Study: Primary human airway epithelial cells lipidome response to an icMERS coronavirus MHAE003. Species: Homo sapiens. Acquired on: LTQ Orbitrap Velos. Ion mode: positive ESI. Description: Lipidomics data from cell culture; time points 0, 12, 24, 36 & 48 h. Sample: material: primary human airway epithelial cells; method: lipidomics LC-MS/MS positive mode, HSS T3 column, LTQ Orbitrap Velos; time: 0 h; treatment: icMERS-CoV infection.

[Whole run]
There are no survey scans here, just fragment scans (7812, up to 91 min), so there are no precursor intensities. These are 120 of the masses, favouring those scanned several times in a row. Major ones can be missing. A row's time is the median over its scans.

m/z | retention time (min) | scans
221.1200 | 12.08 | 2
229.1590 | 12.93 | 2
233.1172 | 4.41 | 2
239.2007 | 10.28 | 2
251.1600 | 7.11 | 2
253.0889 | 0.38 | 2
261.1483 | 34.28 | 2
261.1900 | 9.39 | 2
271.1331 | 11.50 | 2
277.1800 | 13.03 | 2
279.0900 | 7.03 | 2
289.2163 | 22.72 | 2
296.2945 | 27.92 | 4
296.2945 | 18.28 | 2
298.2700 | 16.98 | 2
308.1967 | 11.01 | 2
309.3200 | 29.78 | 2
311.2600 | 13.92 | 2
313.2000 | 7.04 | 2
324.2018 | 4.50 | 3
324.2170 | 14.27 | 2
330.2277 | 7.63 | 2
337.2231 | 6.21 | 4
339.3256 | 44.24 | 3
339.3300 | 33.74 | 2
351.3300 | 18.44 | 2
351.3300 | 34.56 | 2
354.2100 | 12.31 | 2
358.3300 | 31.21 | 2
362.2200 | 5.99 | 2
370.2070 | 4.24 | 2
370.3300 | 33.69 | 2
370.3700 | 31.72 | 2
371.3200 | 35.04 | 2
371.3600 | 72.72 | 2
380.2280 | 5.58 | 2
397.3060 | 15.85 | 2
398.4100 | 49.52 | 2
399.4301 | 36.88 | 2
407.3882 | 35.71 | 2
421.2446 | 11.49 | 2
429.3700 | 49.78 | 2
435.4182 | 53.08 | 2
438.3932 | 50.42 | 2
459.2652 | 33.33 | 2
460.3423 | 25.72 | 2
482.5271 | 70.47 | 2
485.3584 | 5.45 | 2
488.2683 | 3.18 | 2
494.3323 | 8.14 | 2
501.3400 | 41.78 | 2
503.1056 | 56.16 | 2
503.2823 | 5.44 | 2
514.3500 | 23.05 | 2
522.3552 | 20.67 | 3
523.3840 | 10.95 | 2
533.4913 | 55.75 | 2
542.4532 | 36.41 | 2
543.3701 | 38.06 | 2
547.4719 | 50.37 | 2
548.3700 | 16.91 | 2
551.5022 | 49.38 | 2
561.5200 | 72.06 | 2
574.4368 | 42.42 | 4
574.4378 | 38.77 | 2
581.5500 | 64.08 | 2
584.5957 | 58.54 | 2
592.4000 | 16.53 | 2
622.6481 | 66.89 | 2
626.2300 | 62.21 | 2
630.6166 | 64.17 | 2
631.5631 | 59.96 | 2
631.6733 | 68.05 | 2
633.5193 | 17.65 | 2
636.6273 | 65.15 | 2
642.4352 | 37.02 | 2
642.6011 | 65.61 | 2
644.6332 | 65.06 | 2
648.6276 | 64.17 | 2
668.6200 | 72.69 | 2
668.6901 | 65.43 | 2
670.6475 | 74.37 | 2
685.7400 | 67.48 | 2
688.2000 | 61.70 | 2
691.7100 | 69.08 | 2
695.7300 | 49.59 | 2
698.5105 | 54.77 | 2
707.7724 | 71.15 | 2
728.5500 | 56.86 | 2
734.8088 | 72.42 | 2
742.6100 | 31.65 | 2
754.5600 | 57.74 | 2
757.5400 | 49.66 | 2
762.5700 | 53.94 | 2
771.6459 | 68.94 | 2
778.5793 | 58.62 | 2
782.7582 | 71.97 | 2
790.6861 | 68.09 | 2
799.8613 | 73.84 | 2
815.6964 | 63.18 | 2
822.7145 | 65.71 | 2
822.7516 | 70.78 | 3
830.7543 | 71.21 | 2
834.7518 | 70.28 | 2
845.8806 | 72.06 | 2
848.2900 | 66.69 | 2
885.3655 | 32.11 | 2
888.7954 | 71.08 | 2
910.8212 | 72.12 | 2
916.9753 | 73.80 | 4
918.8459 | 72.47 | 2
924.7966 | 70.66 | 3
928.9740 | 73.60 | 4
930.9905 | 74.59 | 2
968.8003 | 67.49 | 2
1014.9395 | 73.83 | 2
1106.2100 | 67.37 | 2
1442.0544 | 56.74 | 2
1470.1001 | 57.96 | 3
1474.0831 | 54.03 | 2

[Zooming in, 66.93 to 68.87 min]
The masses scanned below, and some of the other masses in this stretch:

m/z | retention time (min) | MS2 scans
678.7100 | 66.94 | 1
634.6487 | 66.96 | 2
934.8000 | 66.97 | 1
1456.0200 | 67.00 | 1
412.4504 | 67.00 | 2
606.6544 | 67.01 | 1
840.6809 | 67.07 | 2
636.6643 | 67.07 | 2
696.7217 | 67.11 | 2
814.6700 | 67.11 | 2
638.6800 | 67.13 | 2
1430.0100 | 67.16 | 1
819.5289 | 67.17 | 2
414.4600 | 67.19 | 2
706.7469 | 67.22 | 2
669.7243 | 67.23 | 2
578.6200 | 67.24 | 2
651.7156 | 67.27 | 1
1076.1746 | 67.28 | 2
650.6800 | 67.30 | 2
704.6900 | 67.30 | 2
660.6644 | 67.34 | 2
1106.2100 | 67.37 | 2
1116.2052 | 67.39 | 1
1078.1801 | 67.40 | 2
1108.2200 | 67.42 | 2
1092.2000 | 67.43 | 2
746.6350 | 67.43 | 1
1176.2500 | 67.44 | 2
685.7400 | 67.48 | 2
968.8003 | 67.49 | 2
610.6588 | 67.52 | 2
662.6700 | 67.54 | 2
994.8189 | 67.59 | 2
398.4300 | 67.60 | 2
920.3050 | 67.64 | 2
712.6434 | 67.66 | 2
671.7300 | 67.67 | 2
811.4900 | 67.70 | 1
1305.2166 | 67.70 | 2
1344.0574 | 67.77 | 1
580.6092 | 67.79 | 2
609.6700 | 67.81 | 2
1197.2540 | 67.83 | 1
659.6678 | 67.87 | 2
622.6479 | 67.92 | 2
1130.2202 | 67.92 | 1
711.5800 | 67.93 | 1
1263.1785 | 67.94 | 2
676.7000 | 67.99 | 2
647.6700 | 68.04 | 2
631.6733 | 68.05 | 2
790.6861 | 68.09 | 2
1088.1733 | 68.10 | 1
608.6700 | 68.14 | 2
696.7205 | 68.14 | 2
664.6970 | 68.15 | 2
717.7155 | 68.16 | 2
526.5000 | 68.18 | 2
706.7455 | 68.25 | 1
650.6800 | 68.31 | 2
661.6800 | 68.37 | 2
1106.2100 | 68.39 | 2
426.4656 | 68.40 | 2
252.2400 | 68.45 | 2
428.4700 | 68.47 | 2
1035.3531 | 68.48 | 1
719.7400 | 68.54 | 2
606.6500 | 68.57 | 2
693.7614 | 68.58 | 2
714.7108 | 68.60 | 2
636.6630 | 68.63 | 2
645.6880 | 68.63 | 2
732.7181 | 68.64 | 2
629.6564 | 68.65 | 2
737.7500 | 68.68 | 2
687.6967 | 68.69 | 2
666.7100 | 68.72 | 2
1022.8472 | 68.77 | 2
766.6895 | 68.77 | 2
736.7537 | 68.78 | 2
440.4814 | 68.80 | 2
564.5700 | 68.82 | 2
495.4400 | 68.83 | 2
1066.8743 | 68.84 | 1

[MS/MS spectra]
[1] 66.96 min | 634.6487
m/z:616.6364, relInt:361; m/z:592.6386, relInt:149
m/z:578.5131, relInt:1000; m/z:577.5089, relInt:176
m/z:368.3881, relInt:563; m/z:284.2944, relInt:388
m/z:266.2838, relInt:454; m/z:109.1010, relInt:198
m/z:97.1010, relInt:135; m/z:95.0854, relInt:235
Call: Neutral losses: H2O to 616.6364, C2H2O to 592.6386. Fragment formulas: 368.3881 C24H50NO+, 284.2944 C18H38NO+, 266.2838 C18H36N+. C42H84NO2+; most likely C42H83NO2 as [M+H]+. No structure assigned. (p = 0.76)

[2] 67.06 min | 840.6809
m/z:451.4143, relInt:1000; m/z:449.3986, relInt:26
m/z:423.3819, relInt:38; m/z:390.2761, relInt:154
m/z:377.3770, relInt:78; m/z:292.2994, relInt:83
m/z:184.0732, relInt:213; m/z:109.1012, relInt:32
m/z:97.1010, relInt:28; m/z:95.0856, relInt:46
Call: Tentatively the lipid PE O-44:3 (C49H94NO7P, [M+H]+). (p = 0.56)

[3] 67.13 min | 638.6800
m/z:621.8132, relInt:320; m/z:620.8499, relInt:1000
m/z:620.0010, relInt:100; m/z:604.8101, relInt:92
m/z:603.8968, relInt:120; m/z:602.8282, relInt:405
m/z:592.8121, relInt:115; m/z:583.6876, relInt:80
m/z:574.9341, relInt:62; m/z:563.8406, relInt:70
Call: Best ion formula, uncertain: C42H88NO2+.

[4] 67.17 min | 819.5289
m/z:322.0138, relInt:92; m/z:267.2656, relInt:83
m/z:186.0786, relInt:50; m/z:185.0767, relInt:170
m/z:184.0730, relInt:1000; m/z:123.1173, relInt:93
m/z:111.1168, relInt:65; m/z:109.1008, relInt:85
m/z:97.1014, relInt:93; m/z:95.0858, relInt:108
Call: Low-mass fragments fit 123.1173 C9H15+, 111.1168 C8H15+, 109.1008 C8H13+, 97.1014 C7H13+, 95.0858 C7H11+.

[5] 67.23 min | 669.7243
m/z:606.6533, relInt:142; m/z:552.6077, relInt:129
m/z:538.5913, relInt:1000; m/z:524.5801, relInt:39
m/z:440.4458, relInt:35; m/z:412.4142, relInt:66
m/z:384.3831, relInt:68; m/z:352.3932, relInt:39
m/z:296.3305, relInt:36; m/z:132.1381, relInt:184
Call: Likely inorganic or metal-containing ion. A better scan would help confirm this. (p = 0.78)

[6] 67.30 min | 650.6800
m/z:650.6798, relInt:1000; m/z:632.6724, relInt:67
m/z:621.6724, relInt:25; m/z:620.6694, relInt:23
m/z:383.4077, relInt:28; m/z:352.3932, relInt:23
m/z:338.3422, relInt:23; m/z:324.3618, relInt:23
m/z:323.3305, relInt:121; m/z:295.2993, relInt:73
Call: Assigned product ions: 632.6724 C43H86NO+, 620.6694 C42H86NO+, 338.3422 C22H44NO+, 324.3618 C22H46N+, 323.3305 C22H43O+, 295.2993 C20H39O+. Best ion formula, uncertain: C43H88NO2+. (p = 0.78)

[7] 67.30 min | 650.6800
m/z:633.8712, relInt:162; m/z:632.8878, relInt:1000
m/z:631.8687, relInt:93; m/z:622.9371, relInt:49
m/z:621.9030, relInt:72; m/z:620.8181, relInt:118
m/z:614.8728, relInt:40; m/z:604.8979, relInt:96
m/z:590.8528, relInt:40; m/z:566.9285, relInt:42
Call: Best ion formula, uncertain: C43H88NO2+. A better scan would help confirm this.

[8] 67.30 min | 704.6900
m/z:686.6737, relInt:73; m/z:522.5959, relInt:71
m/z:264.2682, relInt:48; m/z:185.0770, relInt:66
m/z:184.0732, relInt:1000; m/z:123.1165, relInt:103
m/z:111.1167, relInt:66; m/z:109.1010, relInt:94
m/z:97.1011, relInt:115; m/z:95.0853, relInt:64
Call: Low-mass fragments fit 123.1165 C9H15+, 111.1167 C8H15+, 109.1010 C8H13+, 97.1011 C7H13+, 95.0853 C7H11+.

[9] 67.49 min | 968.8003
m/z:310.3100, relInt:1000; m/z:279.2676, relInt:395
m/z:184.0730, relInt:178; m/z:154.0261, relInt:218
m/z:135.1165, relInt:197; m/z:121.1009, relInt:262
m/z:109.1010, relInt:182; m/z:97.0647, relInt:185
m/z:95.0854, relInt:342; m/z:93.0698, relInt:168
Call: C57H111NO8P+; most likely C57H110NO8P as [M+H]+. No structure assigned. (p = 0.76).
Possible structures for C57H110NO8P [M+H]+ (probability): CCCCCCCCC=CCCCCCCCC(=O)OC(COC=CCCCCCCCCCCCCCC)COP(=O)(O)OCCNC(=O)CCCCCCCCCCCCCCCCC: 0.10; other: 0.90

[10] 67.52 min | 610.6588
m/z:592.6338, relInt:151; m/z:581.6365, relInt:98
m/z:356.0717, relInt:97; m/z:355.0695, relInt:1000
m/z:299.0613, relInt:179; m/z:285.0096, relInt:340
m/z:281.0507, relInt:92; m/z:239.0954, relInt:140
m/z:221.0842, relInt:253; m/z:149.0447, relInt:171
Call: Likely siloxane background ion. (p = 0.95)

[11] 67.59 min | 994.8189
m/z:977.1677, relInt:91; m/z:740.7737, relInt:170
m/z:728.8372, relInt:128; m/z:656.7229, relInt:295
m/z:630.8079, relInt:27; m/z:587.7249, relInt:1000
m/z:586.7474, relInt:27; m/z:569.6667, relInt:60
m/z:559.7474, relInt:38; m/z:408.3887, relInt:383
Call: Best ion formula, uncertain: C59H113NO8P+. A better scan would help confirm this.

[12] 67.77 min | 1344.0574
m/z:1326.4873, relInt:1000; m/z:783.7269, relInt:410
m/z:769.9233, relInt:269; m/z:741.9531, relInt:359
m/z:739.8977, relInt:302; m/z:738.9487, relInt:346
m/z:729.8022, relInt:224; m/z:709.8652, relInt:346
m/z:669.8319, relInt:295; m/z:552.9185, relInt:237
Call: Best ion formula, uncertain: C83H144N2O9P+. Some main peaks are unassigned, so the spectrum may be mixed.

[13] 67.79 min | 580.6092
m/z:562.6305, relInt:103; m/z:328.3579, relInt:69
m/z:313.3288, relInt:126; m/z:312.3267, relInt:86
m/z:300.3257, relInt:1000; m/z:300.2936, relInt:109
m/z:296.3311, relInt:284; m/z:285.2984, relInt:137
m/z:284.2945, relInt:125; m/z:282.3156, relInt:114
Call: Likely inorganic or metal-containing ion. A better scan would help confirm this. (p = 0.78)

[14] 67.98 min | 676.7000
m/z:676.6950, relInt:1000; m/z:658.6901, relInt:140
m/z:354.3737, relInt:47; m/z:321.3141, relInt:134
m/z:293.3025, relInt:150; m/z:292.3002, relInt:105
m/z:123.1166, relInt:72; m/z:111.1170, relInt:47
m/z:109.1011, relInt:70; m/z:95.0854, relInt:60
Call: Neutral losses: H2O to 658.6901. Low-mass fragments fit 123.1166 C9H15+, 111.1170 C8H15+, 109.1011 C8H13+, 95.0854 C7H11+.

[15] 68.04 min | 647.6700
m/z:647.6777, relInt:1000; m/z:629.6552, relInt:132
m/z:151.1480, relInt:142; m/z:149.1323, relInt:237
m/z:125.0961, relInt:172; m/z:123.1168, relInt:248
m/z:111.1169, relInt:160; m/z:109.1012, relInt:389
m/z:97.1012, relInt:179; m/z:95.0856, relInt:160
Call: Candidate ion formulas, none certain: C44H87O2+, score 0.78. The first would be C44H86O2 as [M+H]+. Under C44H87O2+: fragments: 149.1323 C11H17+, 123.1168 C9H15+, 109.1012 C8H13+, 97.1012 C7H13+.

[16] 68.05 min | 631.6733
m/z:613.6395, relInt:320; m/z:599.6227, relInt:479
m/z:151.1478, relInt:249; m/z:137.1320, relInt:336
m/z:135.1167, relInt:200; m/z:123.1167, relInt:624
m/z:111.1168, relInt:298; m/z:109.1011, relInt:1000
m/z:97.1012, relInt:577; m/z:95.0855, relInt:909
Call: Low-mass fragments fit 137.1320 C10H17+, 123.1167 C9H15+, 109.1011 C8H13+, 97.1012 C7H13+, 95.0855 C7H11+. Candidate ion formulas, none certain: C44H87O+, score 0.37.

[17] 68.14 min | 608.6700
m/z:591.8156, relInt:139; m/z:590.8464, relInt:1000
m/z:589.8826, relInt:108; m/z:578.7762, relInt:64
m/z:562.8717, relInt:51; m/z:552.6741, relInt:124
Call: Best ion formula, uncertain: C41H86NO+. A better scan would help confirm this.

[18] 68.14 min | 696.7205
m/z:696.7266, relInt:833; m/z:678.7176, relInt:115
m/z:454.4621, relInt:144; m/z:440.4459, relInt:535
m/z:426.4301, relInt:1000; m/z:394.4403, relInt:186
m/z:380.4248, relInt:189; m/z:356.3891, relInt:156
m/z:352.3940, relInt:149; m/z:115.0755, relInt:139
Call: Candidate ion formulas, none certain: C45H94NO3+, score 0.40.

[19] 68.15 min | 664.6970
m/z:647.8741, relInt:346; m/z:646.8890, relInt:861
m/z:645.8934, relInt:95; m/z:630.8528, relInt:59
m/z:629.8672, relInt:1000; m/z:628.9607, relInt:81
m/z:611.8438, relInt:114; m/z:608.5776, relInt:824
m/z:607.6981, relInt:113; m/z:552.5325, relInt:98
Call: Best ion formula, uncertain: C44H90NO2+. A better scan would help confirm this. Some main peaks are unassigned, so the spectrum may be mixed.

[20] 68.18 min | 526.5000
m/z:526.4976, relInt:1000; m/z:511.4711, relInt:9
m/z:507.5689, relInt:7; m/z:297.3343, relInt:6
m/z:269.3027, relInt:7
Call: Likely inorganic or metal-containing ion. A better scan would help confirm this. (p = 0.77)

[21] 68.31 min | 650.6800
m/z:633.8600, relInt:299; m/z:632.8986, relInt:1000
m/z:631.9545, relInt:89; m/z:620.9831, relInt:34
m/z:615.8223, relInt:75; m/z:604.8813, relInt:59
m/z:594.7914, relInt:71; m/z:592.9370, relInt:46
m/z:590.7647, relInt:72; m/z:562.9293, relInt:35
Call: Best ion formula, uncertain: C43H88NO2+. A better scan would help confirm this.

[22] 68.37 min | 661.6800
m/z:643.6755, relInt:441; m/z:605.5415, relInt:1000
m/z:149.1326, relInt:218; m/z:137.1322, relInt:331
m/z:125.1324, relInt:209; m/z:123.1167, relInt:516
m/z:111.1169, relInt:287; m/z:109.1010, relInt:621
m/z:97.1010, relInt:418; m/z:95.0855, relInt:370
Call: Low-mass fragments fit 137.1322 C10H17+, 123.1167 C9H15+, 109.1010 C8H13+, 97.1010 C7H13+, 95.0855 C7H11+.

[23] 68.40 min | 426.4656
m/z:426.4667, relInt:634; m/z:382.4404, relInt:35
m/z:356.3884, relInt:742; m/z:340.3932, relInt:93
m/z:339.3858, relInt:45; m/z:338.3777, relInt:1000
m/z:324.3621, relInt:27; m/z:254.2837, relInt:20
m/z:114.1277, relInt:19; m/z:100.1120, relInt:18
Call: Fragment formulas: 356.3884 C23H50NO+, 340.3932 C23H50N+, 338.3777 C23H48N+. The ion is C28H60NO+. (p = 0.98) Likely class: Organonitrogen compounds.

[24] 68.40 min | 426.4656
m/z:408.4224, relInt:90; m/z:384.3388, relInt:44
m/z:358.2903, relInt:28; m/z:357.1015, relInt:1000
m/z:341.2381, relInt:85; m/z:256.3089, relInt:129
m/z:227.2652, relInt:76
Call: The ion is C28H60NO+. A better scan would help confirm this. Some main peaks are unassigned, so the spectrum may be mixed.

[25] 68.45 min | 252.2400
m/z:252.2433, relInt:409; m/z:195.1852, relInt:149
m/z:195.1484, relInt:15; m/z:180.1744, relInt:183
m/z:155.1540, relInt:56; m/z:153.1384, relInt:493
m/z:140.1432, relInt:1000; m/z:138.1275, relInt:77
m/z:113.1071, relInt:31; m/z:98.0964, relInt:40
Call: C15H30N3+; most likely C15H29N3 as [M+H]+. No structure assigned. (p = 0.76)

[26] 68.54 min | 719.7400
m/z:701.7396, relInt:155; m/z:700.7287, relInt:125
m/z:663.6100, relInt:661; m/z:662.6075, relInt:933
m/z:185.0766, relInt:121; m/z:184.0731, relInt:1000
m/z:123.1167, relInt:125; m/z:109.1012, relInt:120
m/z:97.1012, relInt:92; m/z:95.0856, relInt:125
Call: Low-mass fragments fit 123.1167 C9H15+, 109.1012 C8H13+, 97.1012 C7H13+, 95.0856 C7H11+.

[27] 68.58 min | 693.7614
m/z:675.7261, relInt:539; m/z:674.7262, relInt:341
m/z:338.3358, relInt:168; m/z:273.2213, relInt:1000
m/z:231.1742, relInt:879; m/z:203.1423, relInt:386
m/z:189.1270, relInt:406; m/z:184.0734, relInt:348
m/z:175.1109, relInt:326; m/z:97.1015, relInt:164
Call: Low-mass fragments fit 97.1015 C7H13+.

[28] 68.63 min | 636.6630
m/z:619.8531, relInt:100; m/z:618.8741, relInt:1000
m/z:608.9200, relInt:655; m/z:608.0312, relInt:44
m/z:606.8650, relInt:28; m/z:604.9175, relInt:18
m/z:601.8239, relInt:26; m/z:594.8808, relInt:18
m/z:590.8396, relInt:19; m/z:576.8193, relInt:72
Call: The ion is C42H86NO2+. A better scan would help confirm this.

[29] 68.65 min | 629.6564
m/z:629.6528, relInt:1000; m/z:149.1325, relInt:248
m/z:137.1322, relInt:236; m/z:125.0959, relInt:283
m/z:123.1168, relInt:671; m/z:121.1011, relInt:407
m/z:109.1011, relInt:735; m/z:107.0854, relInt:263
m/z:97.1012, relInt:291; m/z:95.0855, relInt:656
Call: Low-mass fragments fit 123.1168 C9H15+, 121.1011 C9H13+, 109.1011 C8H13+, 97.1012 C7H13+, 95.0855 C7H11+. Candidate ion formulas, none certain: C44H85O+, score 0.42.

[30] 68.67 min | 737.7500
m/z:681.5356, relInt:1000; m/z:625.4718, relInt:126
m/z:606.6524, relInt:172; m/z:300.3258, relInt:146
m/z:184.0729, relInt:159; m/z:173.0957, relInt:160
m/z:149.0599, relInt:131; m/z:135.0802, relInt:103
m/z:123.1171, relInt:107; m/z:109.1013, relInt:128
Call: Low-mass fragments fit 123.1171 C9H15+, 109.1013 C8H13+.

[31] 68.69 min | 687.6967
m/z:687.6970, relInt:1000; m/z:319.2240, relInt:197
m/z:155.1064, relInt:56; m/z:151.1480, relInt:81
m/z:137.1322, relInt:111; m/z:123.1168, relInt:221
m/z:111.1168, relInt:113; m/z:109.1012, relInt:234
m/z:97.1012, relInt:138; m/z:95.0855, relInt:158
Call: Low-mass fragments fit 123.1168 C9H15+, 111.1168 C8H15+, 109.1012 C8H13+, 97.1012 C7H13+, 95.0855 C7H11+.

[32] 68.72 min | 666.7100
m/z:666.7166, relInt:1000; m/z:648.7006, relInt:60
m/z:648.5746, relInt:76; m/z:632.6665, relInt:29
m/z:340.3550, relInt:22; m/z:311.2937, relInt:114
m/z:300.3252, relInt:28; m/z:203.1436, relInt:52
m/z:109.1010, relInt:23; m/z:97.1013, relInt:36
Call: Neutral losses: H2O to 648.7006. Best ion formula, uncertain: C44H92NO2+. (p = 0.74)

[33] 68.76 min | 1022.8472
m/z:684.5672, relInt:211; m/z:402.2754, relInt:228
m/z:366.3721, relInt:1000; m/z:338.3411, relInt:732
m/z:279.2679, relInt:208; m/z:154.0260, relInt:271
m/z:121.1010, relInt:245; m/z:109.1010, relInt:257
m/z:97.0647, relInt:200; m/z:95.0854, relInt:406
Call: Best ion formula, uncertain: C68H112NO5+. Another ion of the same compound would help confirm this. (p = 0.64)

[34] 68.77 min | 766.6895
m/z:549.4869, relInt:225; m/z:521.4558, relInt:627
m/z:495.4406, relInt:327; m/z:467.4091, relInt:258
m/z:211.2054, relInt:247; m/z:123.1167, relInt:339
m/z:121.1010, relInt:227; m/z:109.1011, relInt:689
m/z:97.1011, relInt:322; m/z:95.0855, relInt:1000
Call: [M+NH4]+ of TG 44:1, C47H88O6 (rule-based lipid annotation).

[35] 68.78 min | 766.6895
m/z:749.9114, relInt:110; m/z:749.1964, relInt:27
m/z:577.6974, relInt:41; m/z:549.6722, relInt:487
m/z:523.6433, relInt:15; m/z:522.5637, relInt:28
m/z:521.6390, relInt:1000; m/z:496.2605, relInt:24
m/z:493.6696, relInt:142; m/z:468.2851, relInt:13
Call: Best ion formula, uncertain: C47H92NO6+.

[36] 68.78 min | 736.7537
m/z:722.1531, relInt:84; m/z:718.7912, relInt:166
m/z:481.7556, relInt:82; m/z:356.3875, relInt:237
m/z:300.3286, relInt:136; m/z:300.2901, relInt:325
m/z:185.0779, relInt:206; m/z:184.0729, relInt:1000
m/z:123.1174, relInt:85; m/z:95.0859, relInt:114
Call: Low-mass fragments fit 123.1174 C9H15+, 95.0859 C7H11+.

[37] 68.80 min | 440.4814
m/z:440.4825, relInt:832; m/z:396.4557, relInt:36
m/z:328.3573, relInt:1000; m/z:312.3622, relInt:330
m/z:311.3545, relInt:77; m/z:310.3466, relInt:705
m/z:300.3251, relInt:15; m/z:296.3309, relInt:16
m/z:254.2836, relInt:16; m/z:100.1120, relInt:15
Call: Peaks explained: 328.3573 C21H46NO+, 312.3622 C21H46N+, 310.3466 C21H44N+. The ion is C29H62NO+. (p = 1.00)

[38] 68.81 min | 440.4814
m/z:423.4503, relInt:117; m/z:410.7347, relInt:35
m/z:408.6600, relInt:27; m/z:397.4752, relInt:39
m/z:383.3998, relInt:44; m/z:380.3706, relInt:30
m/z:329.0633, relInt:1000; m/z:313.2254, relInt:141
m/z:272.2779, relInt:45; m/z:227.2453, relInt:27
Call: Best ion formula, uncertain: C29H62NO+. Some main peaks are unassigned, so the spectrum may be mixed.

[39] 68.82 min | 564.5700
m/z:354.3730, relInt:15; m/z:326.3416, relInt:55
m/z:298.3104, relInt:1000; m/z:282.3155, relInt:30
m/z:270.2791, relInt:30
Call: The ion is C37H74NO2+. (p = 0.98)

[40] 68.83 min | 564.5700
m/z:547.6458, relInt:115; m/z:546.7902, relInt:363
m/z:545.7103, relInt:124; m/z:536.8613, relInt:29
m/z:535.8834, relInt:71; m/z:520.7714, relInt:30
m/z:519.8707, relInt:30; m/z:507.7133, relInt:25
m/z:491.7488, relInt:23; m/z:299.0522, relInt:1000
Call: The ion is C37H74NO2+. A better scan would help confirm this.

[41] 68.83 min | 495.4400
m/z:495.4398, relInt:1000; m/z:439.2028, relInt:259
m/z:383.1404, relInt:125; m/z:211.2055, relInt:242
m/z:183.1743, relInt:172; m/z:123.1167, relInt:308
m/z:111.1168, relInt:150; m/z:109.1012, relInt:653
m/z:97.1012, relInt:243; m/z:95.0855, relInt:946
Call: Best ion formula, uncertain: C31H59O4+.

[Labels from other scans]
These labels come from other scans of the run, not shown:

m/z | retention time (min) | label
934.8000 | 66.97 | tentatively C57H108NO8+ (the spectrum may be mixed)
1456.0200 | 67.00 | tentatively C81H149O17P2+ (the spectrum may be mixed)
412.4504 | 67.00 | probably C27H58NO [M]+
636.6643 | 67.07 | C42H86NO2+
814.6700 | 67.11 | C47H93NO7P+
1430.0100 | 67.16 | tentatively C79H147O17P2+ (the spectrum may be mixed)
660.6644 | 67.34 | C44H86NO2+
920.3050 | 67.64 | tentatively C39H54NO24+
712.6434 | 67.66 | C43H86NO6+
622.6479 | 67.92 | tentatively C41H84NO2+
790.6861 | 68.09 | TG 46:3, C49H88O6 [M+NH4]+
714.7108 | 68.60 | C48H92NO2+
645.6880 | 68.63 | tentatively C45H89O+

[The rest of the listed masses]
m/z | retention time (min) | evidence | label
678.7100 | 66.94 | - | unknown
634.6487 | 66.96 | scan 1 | probably C42H83NO2 [M+H]+
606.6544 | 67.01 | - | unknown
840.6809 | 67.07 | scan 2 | tentatively PE O-44:3, C49H94NO7P [M+H]+
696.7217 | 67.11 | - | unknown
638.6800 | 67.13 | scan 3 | tentatively C42H88NO2+
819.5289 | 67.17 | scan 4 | unknown
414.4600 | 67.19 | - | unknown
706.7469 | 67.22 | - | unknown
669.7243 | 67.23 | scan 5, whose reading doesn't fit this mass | unknown
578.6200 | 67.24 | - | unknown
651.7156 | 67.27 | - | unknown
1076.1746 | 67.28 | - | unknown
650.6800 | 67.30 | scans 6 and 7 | tentatively C43H88NO2+
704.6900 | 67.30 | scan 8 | unknown
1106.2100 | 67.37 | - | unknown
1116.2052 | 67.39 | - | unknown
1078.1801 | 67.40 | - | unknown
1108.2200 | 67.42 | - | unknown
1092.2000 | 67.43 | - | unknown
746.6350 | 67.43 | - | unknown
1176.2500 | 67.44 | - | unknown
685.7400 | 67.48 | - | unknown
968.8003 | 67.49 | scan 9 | probably C57H110NO8P [M+H]+
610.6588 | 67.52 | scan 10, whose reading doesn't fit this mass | unknown
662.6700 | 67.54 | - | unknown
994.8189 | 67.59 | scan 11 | tentatively C59H113NO8P+
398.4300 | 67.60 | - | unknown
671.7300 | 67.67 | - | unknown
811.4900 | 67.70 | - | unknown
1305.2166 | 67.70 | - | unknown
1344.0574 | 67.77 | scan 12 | tentatively C83H144N2O9P+ (the spectrum may be mixed)
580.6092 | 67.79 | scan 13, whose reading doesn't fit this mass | unknown
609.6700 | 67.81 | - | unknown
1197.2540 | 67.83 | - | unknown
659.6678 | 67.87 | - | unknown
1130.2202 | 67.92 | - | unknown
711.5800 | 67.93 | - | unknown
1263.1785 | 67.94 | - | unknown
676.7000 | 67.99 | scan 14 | unknown
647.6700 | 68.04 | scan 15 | unknown
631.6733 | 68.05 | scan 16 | unknown
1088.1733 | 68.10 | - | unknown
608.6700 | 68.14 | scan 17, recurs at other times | tentatively C41H86NO+ (perhaps background, or a peak's tail)
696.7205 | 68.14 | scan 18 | unknown
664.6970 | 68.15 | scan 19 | tentatively C44H90NO2+ (the spectrum may be mixed)
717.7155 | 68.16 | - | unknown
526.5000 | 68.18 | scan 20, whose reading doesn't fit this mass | unknown
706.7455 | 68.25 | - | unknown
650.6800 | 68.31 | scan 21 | tentatively C43H88NO2+
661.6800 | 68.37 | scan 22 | unknown
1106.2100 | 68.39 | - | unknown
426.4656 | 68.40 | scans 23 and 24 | C28H60NO+
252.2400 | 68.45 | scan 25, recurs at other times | probably C15H29N3 [M+H]+ (perhaps background, or a peak's tail)
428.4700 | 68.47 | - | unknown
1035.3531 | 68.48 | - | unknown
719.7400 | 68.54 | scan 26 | unknown
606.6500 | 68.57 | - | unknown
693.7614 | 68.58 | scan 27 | unknown
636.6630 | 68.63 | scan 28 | probably C42H86NO2+
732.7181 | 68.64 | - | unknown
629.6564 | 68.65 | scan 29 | unknown
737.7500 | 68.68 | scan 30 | unknown
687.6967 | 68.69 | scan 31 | unknown
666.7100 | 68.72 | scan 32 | tentatively C44H92NO2+
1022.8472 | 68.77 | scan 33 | tentatively C68H112NO5+
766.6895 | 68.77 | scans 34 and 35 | TG 44:1, C47H88O6 [M+NH4]+
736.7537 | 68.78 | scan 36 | unknown
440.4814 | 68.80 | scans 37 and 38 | C29H62NO+
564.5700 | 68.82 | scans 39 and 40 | C37H74NO2+
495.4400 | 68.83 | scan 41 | tentatively C31H59O4+
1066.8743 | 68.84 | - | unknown